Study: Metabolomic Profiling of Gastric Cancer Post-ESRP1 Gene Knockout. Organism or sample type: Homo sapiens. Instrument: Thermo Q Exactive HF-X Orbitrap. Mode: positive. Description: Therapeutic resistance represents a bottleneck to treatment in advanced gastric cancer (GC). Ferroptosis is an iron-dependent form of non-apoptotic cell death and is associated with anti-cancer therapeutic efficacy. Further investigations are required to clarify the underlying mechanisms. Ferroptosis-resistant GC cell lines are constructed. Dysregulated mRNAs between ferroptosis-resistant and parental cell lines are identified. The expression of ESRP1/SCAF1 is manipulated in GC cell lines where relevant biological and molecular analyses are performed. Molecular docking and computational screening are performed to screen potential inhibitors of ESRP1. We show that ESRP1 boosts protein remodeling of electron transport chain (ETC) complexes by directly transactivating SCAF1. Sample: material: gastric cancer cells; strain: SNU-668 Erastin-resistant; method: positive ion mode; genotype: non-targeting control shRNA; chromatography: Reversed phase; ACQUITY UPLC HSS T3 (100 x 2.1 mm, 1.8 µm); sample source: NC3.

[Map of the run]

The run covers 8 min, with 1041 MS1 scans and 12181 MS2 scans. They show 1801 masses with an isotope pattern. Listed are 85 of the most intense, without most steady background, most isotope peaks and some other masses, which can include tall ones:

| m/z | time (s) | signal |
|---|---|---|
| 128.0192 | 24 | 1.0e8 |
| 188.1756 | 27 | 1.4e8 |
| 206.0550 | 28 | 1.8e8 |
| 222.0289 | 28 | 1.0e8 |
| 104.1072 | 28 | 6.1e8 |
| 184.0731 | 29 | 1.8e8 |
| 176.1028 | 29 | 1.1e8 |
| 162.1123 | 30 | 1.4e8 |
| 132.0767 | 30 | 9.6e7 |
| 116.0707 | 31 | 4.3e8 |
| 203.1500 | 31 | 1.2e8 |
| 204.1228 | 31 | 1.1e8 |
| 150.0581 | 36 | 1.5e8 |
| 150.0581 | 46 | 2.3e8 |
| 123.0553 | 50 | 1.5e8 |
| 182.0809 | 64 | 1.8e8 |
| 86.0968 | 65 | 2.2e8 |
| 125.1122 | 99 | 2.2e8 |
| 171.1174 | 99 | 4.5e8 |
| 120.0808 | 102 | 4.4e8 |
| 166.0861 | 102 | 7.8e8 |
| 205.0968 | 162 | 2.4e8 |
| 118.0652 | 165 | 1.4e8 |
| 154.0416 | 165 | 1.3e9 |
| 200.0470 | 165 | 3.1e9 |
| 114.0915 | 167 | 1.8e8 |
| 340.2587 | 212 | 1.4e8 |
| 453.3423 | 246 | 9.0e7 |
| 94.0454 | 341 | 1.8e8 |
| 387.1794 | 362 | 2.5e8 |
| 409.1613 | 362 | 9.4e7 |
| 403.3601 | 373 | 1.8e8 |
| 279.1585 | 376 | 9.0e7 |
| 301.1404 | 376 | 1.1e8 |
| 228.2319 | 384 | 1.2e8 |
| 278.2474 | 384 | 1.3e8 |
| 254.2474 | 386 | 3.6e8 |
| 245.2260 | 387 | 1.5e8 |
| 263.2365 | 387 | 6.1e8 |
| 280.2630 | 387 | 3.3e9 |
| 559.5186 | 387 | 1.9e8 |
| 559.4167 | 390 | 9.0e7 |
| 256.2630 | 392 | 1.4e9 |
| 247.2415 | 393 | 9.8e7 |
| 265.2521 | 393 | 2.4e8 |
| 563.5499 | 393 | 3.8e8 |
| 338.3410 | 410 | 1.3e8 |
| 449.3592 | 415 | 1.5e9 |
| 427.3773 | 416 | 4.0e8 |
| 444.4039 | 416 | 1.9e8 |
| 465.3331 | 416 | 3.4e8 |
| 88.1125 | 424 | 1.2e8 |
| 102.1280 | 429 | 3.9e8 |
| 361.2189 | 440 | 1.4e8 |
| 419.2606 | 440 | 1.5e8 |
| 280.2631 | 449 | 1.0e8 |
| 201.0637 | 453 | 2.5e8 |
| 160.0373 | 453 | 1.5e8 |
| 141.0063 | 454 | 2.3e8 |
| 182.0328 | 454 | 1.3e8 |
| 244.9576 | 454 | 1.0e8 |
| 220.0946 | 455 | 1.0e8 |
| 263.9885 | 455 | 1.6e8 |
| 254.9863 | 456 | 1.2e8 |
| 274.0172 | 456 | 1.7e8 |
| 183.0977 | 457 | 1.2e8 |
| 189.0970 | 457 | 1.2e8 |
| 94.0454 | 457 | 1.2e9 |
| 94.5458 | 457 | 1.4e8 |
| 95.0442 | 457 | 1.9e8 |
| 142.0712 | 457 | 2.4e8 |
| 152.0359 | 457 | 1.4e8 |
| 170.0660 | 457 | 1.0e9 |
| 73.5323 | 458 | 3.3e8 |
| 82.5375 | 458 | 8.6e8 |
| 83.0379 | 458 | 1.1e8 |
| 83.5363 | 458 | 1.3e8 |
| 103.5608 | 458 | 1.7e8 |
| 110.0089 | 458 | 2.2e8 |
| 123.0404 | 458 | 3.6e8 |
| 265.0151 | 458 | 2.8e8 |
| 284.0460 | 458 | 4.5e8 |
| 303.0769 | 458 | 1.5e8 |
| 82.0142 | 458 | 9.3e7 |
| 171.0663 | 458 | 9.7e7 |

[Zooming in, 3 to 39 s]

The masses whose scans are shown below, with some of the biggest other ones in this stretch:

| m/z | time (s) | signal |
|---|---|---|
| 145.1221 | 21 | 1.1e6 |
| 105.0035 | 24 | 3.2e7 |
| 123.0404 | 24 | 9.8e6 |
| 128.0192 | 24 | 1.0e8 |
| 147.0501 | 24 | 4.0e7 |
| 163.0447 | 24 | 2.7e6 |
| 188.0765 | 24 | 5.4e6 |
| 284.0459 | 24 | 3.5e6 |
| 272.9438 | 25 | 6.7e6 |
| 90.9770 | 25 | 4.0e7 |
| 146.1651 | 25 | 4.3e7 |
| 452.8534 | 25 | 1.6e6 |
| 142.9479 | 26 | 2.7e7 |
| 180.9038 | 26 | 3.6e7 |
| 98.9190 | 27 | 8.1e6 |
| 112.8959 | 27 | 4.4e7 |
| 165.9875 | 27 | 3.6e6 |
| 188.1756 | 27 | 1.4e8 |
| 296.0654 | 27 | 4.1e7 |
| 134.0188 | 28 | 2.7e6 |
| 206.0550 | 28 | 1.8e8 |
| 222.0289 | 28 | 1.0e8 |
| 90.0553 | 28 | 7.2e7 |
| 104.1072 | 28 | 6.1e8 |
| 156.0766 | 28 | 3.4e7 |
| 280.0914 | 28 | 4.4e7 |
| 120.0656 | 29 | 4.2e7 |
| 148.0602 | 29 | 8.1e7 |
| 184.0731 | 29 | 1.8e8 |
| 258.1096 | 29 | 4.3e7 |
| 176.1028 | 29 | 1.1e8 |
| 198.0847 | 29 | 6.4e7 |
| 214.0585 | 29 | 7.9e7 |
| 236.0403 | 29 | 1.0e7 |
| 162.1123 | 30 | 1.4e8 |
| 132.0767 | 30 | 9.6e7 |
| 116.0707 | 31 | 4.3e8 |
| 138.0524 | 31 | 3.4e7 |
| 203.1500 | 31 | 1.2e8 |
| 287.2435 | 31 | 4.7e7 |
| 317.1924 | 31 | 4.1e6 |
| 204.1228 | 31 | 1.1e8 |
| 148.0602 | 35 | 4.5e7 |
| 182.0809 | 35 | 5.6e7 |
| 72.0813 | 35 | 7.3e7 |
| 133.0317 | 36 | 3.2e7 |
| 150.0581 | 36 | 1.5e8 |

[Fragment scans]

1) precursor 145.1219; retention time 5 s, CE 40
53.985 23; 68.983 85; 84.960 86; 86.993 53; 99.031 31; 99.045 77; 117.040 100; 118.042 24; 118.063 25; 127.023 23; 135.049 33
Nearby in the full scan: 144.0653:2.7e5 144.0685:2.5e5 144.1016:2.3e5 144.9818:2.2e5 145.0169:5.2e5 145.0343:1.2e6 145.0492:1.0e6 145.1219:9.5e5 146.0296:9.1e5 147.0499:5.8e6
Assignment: C8H17O2+; most likely C8H16O2 as [M+H]+. No structure assigned. Some main peaks are unassigned, so the spectrum may be mixed. The spectrum may be mixed.

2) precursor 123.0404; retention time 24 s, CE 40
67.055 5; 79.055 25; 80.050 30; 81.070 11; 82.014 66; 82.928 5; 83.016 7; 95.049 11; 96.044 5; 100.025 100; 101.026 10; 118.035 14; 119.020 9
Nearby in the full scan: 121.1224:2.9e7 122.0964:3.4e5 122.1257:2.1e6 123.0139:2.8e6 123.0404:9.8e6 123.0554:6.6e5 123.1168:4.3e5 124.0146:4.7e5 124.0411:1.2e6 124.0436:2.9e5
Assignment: Reads as magnesium adduct ion (MgC4H7N2O+). Estimated probability 0.75.

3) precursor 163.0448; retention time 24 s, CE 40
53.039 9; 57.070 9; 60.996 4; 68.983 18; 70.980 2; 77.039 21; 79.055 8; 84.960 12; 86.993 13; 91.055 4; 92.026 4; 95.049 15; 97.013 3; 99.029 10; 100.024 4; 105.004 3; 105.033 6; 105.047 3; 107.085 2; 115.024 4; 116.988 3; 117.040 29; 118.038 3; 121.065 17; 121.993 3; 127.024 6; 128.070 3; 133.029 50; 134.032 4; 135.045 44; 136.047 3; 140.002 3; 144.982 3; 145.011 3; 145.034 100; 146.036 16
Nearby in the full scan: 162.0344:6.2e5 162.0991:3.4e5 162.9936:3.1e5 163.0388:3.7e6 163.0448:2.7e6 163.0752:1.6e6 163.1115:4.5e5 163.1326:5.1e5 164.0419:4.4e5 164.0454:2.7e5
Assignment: Neutral losses: H2O to 145.034. By mass alone: 57.070 C4H9+, 53.039 C4H5+. The spectrum may be mixed.

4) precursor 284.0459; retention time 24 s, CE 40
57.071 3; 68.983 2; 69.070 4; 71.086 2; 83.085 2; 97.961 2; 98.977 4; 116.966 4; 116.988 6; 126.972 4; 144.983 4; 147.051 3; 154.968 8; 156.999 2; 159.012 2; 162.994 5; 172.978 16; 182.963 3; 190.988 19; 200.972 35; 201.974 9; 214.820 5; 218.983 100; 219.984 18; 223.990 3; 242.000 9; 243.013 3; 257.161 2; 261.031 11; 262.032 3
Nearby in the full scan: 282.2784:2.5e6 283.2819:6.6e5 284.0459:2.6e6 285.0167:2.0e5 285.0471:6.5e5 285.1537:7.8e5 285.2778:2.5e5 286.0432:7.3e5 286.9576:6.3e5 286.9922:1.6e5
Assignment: Likely inorganic or metal-containing ion. Estimated probability 0.80.

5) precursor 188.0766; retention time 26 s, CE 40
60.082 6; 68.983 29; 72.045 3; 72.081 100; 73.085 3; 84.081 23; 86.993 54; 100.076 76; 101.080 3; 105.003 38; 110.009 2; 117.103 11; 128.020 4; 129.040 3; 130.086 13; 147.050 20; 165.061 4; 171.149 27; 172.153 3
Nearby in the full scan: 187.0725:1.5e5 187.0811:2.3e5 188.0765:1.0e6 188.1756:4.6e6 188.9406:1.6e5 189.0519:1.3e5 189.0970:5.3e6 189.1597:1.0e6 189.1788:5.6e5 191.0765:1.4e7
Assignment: By mass alone: 117.103 C5H13N2O+. The spectrum may be mixed.

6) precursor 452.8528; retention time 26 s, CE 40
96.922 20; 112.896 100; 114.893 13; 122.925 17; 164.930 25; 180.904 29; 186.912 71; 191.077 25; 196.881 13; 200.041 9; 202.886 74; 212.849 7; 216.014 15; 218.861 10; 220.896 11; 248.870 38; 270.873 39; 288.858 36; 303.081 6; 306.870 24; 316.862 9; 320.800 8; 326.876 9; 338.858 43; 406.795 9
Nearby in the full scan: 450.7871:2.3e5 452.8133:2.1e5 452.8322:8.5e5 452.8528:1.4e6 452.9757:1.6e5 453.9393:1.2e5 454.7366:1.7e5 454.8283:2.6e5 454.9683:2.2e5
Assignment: Likely inorganic or metal-containing ion. Estimated probability 0.80.

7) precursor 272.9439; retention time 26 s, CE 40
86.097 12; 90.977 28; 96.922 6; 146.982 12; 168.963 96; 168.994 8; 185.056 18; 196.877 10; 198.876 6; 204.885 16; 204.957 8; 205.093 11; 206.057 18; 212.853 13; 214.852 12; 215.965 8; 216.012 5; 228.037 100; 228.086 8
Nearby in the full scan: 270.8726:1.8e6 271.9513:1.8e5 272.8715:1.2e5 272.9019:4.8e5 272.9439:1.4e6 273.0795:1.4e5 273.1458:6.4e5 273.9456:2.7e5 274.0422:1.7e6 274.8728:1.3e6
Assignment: Likely inorganic or metal-containing ion. This scan alone may not settle the call. Estimated probability 0.78. The spectrum may be mixed.

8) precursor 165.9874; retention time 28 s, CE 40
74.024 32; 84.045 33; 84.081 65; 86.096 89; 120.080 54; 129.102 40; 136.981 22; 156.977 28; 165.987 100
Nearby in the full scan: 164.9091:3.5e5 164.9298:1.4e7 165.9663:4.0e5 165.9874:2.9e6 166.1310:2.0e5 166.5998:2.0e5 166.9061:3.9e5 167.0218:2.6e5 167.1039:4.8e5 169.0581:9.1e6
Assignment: Not annotated.

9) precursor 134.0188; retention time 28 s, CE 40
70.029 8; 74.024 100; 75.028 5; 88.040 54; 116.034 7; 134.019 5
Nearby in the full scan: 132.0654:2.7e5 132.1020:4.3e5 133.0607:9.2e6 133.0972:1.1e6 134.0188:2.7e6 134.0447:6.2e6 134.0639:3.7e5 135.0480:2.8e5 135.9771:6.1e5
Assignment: Unknown. The spectrum may be mixed.

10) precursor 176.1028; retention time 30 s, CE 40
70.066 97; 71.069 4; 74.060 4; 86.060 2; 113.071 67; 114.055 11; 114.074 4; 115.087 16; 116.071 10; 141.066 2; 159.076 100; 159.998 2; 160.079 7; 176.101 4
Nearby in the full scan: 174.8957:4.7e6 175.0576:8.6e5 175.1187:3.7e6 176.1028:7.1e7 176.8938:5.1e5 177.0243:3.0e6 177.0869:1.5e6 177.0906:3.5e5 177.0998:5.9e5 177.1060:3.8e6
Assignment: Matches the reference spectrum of Citrulline. Formula C6H13N3O3, ion [M+H]+, structure NC(=O)NCCCC(N)C(=O)O. (Carboxylic acids and derivatives).
Peaks:
159.076 = C6H11N2O3+ loss of NH3
141.066 = C6H9N2O2+ loss of H2O + NH3
116.071 = C5H10NO2+ from *CCCC(N)C(=O)O
115.087 = C5H11N2O+ loss of CH3NO2
114.055 = C5H8NO2+ loss of CH6N2O
113.071 = C5H9N2O+ loss of CH5NO2
86.060 = C4H8NO+ loss of C2H6N2O2
70.066 = C4H8N+ loss of C2H6N2O3

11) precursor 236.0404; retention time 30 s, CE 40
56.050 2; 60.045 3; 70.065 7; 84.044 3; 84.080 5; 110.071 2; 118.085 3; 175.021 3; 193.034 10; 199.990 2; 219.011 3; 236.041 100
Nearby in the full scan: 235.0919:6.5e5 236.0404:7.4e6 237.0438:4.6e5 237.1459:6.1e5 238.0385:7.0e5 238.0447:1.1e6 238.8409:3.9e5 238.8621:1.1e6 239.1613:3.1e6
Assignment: Composition C6H12KN3NaO3+; not identified further. Another ion of the same compound would help confirm this. Estimated probability 0.98.
Peaks:
236.041 = C6H12KN3NaO3+ precursor
84.080 = C5H10N+ loss of CH2KN2NaO3
84.044 = C4H6NO+ loss of C2H6KN2NaO2
70.065 = C4H8N+ loss of C2H4KN2NaO3
60.045 = C2H6NO+ loss of C4H6KN2NaO2
56.050 = C3H6N+ loss of C3H6KN2NaO3

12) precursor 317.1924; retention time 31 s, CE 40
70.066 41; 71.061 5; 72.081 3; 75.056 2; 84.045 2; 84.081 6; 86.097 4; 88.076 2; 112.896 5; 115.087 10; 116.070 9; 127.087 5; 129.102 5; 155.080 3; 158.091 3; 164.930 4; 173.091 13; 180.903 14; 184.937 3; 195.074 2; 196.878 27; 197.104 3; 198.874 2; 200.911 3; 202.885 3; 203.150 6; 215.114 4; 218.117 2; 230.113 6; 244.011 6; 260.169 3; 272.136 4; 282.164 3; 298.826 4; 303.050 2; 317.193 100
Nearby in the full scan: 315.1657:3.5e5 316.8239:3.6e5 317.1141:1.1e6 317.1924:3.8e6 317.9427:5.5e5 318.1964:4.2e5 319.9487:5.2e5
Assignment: By mass alone: 116.070 C5H10NO2+, 115.087 C5H11N2O+, 88.076 C4H10NO+, 86.097 C5H12N+, 84.081 C5H10N+, 84.045 C4H6NO+, 75.056 C2H7N2O+, 72.081 C4H10N+, 71.061 C3H7N2+, 70.066 C4H8N+. Possible markers: 70.066 (proline immonium).

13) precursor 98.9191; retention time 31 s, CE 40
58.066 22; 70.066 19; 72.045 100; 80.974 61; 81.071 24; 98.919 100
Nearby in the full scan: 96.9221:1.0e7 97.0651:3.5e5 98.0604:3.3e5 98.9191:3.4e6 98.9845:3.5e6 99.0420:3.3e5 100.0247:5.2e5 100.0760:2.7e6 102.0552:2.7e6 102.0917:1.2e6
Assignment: No annotation. The spectrum may be mixed.

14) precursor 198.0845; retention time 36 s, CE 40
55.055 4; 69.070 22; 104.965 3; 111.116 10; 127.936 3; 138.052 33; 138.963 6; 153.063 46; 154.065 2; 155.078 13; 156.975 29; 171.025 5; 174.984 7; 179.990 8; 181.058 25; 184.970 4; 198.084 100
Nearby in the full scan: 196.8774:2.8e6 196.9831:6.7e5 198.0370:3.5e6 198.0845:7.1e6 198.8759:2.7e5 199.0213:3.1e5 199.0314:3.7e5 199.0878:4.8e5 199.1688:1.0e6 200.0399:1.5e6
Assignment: Elutes with scan 10, and the two masses fit one molecule, C6H13N3O3, as [M+H]+ there and [M+Na]+ here. Tentatively Citrulline, NC(=O)NCCCC(N)C(=O)O (C6H13N3O3, [M+Na]+). Estimated probability 0.65.
Peaks:
198.084 = C6H13N3NaO3+ precursor
181.058 = C6H10N2NaO3+ loss of NH3
153.063 = C5H10N2NaO2+ loss of CH3NO
138.052 = C5H9NNaO2+ loss of CH4N2O
69.070 = C5H9+ loss of CH4N3NaO3
55.055 = C4H7+ loss of C2H6N3NaO3
Possible structures for C6H13N3O3 [M+Na]+ (probability):
Citrulline, NC(=O)NCCCC(N)C(=O)O 0.65
2-amino-5-(2-formylhydrazinyl)pentanoic acid, NC(CCCNNC=O)C(=O)O 0.04
other 0.31

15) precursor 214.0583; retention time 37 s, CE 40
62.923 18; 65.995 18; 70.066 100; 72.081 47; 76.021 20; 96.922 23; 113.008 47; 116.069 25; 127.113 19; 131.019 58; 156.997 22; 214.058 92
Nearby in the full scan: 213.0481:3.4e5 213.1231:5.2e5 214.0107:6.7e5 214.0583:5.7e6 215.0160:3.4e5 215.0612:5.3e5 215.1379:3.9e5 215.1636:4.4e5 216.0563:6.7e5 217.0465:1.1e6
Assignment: Appears at about the same time as scan 10, and together they fit one molecule, C6H13N3O3, as [M+H]+ there and [M+K]+ here. That would make the ion C6H13KN3O3+.

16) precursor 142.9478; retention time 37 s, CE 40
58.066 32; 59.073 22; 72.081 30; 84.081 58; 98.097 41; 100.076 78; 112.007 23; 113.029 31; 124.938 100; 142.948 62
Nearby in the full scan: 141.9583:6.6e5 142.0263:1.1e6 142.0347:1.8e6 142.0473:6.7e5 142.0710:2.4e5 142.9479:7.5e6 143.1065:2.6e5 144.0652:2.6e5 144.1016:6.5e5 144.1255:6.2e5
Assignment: Neutral losses: H2O to 124.938.

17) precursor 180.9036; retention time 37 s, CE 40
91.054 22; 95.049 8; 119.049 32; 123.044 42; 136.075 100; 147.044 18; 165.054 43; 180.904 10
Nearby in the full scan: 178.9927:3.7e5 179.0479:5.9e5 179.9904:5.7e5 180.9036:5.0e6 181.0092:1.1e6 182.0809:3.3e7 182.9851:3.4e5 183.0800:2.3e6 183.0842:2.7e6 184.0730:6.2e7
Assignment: Likely inorganic or metal-containing ion. This scan alone may not settle the call. Estimated probability 0.78.

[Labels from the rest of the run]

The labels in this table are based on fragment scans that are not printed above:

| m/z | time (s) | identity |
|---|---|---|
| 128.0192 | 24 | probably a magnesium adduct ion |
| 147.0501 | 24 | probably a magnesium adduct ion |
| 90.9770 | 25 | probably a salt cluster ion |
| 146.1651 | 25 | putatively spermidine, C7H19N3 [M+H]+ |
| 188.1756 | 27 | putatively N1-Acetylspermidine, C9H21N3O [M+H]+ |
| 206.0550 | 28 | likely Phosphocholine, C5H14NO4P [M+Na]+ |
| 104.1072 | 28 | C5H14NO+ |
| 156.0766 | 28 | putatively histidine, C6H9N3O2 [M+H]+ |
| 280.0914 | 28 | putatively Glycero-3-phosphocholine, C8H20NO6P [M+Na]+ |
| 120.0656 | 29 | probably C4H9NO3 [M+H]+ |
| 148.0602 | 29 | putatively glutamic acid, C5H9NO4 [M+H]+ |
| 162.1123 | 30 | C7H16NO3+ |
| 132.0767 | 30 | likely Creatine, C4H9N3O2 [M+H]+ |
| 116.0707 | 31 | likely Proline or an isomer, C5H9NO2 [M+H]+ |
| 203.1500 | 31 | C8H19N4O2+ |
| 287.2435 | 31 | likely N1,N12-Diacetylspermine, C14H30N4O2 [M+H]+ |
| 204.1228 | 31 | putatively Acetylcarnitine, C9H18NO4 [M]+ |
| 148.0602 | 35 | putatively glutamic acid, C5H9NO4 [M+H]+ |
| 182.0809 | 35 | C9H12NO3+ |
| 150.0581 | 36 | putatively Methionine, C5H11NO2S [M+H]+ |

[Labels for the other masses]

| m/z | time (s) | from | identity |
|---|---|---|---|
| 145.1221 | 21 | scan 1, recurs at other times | probably C8H16O2 [M+H]+ (the spectrum may be mixed) (perhaps background, or a peak's tail) |
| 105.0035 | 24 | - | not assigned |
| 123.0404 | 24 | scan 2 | probably a magnesium adduct ion |
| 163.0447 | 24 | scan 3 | not assigned |
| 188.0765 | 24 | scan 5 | not assigned |
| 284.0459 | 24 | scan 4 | probably an inorganic or metal-containing ion |
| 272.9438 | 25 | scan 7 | probably an inorganic or metal-containing ion |
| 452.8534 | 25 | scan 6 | probably an inorganic or metal-containing ion |
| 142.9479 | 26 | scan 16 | not assigned |
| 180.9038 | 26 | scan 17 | probably an inorganic or metal-containing ion |
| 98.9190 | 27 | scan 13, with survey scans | probably an isotope peak of 96.9221 |
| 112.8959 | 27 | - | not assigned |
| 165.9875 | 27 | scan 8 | not assigned |
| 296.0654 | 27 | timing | probably [M+K]+ of the molecule that gives 280.0914 (putatively Glycero-3-phosphocholine) |
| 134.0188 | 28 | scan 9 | not assigned |
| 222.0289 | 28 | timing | probably [M+K]+ of the molecule that gives 206.0550 (likely Phosphocholine) |
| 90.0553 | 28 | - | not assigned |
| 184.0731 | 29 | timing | probably [M+H]+ of the molecule that gives 206.0550 (likely Phosphocholine) |
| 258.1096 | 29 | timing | probably [M+H]+ of the molecule that gives 280.0914 (putatively Glycero-3-phosphocholine) |
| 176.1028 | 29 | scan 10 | putatively Citrulline, C6H13N3O3 [M+H]+ |
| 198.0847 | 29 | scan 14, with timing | probably [M+Na]+ of the molecule that gives 176.1028 (putatively Citrulline) |
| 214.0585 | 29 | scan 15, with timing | probably [M+K]+ of the molecule that gives 176.1028 (putatively Citrulline) |
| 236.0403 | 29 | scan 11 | probably C6H12KN3NaO3+ |
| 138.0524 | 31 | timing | probably [M+Na]+ of the molecule that gives 116.0707 (likely Proline or an isomer) |
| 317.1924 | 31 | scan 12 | not assigned |
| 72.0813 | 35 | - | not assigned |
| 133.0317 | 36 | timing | probably [M+H-NH3]+ of the molecule that gives 150.0581 (putatively Methionine) |

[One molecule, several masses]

- At 28 s, 3 masses probably come from one molecule, likely Phosphocholine (C5H14NO4P): 206.0550 [M+Na]+, 184.0731 [M+H]+ and 222.0289 [M+K]+.
- At 28 s, 3 masses probably come from one molecule, putatively Glycero-3-phosphocholine (C8H20NO6P): 280.0914 [M+Na]+, 258.1096 [M+H]+ and 296.0654 [M+K]+.
- At 29 s, 3 masses probably come from one molecule, putatively Citrulline (C6H13N3O3): 176.1028 [M+H]+, 198.0847 [M+Na]+ and 214.0585 [M+K]+.
- At 31 s, 2 masses probably come from one molecule, likely Proline or an isomer (C5H9NO2): 116.0707 [M+H]+ and 138.0524 [M+Na]+.
- At 36 s, 2 masses probably come from one molecule, putatively Methionine (C5H11NO2S): 150.0581 [M+H]+ and 133.0317 [M+H-NH3]+.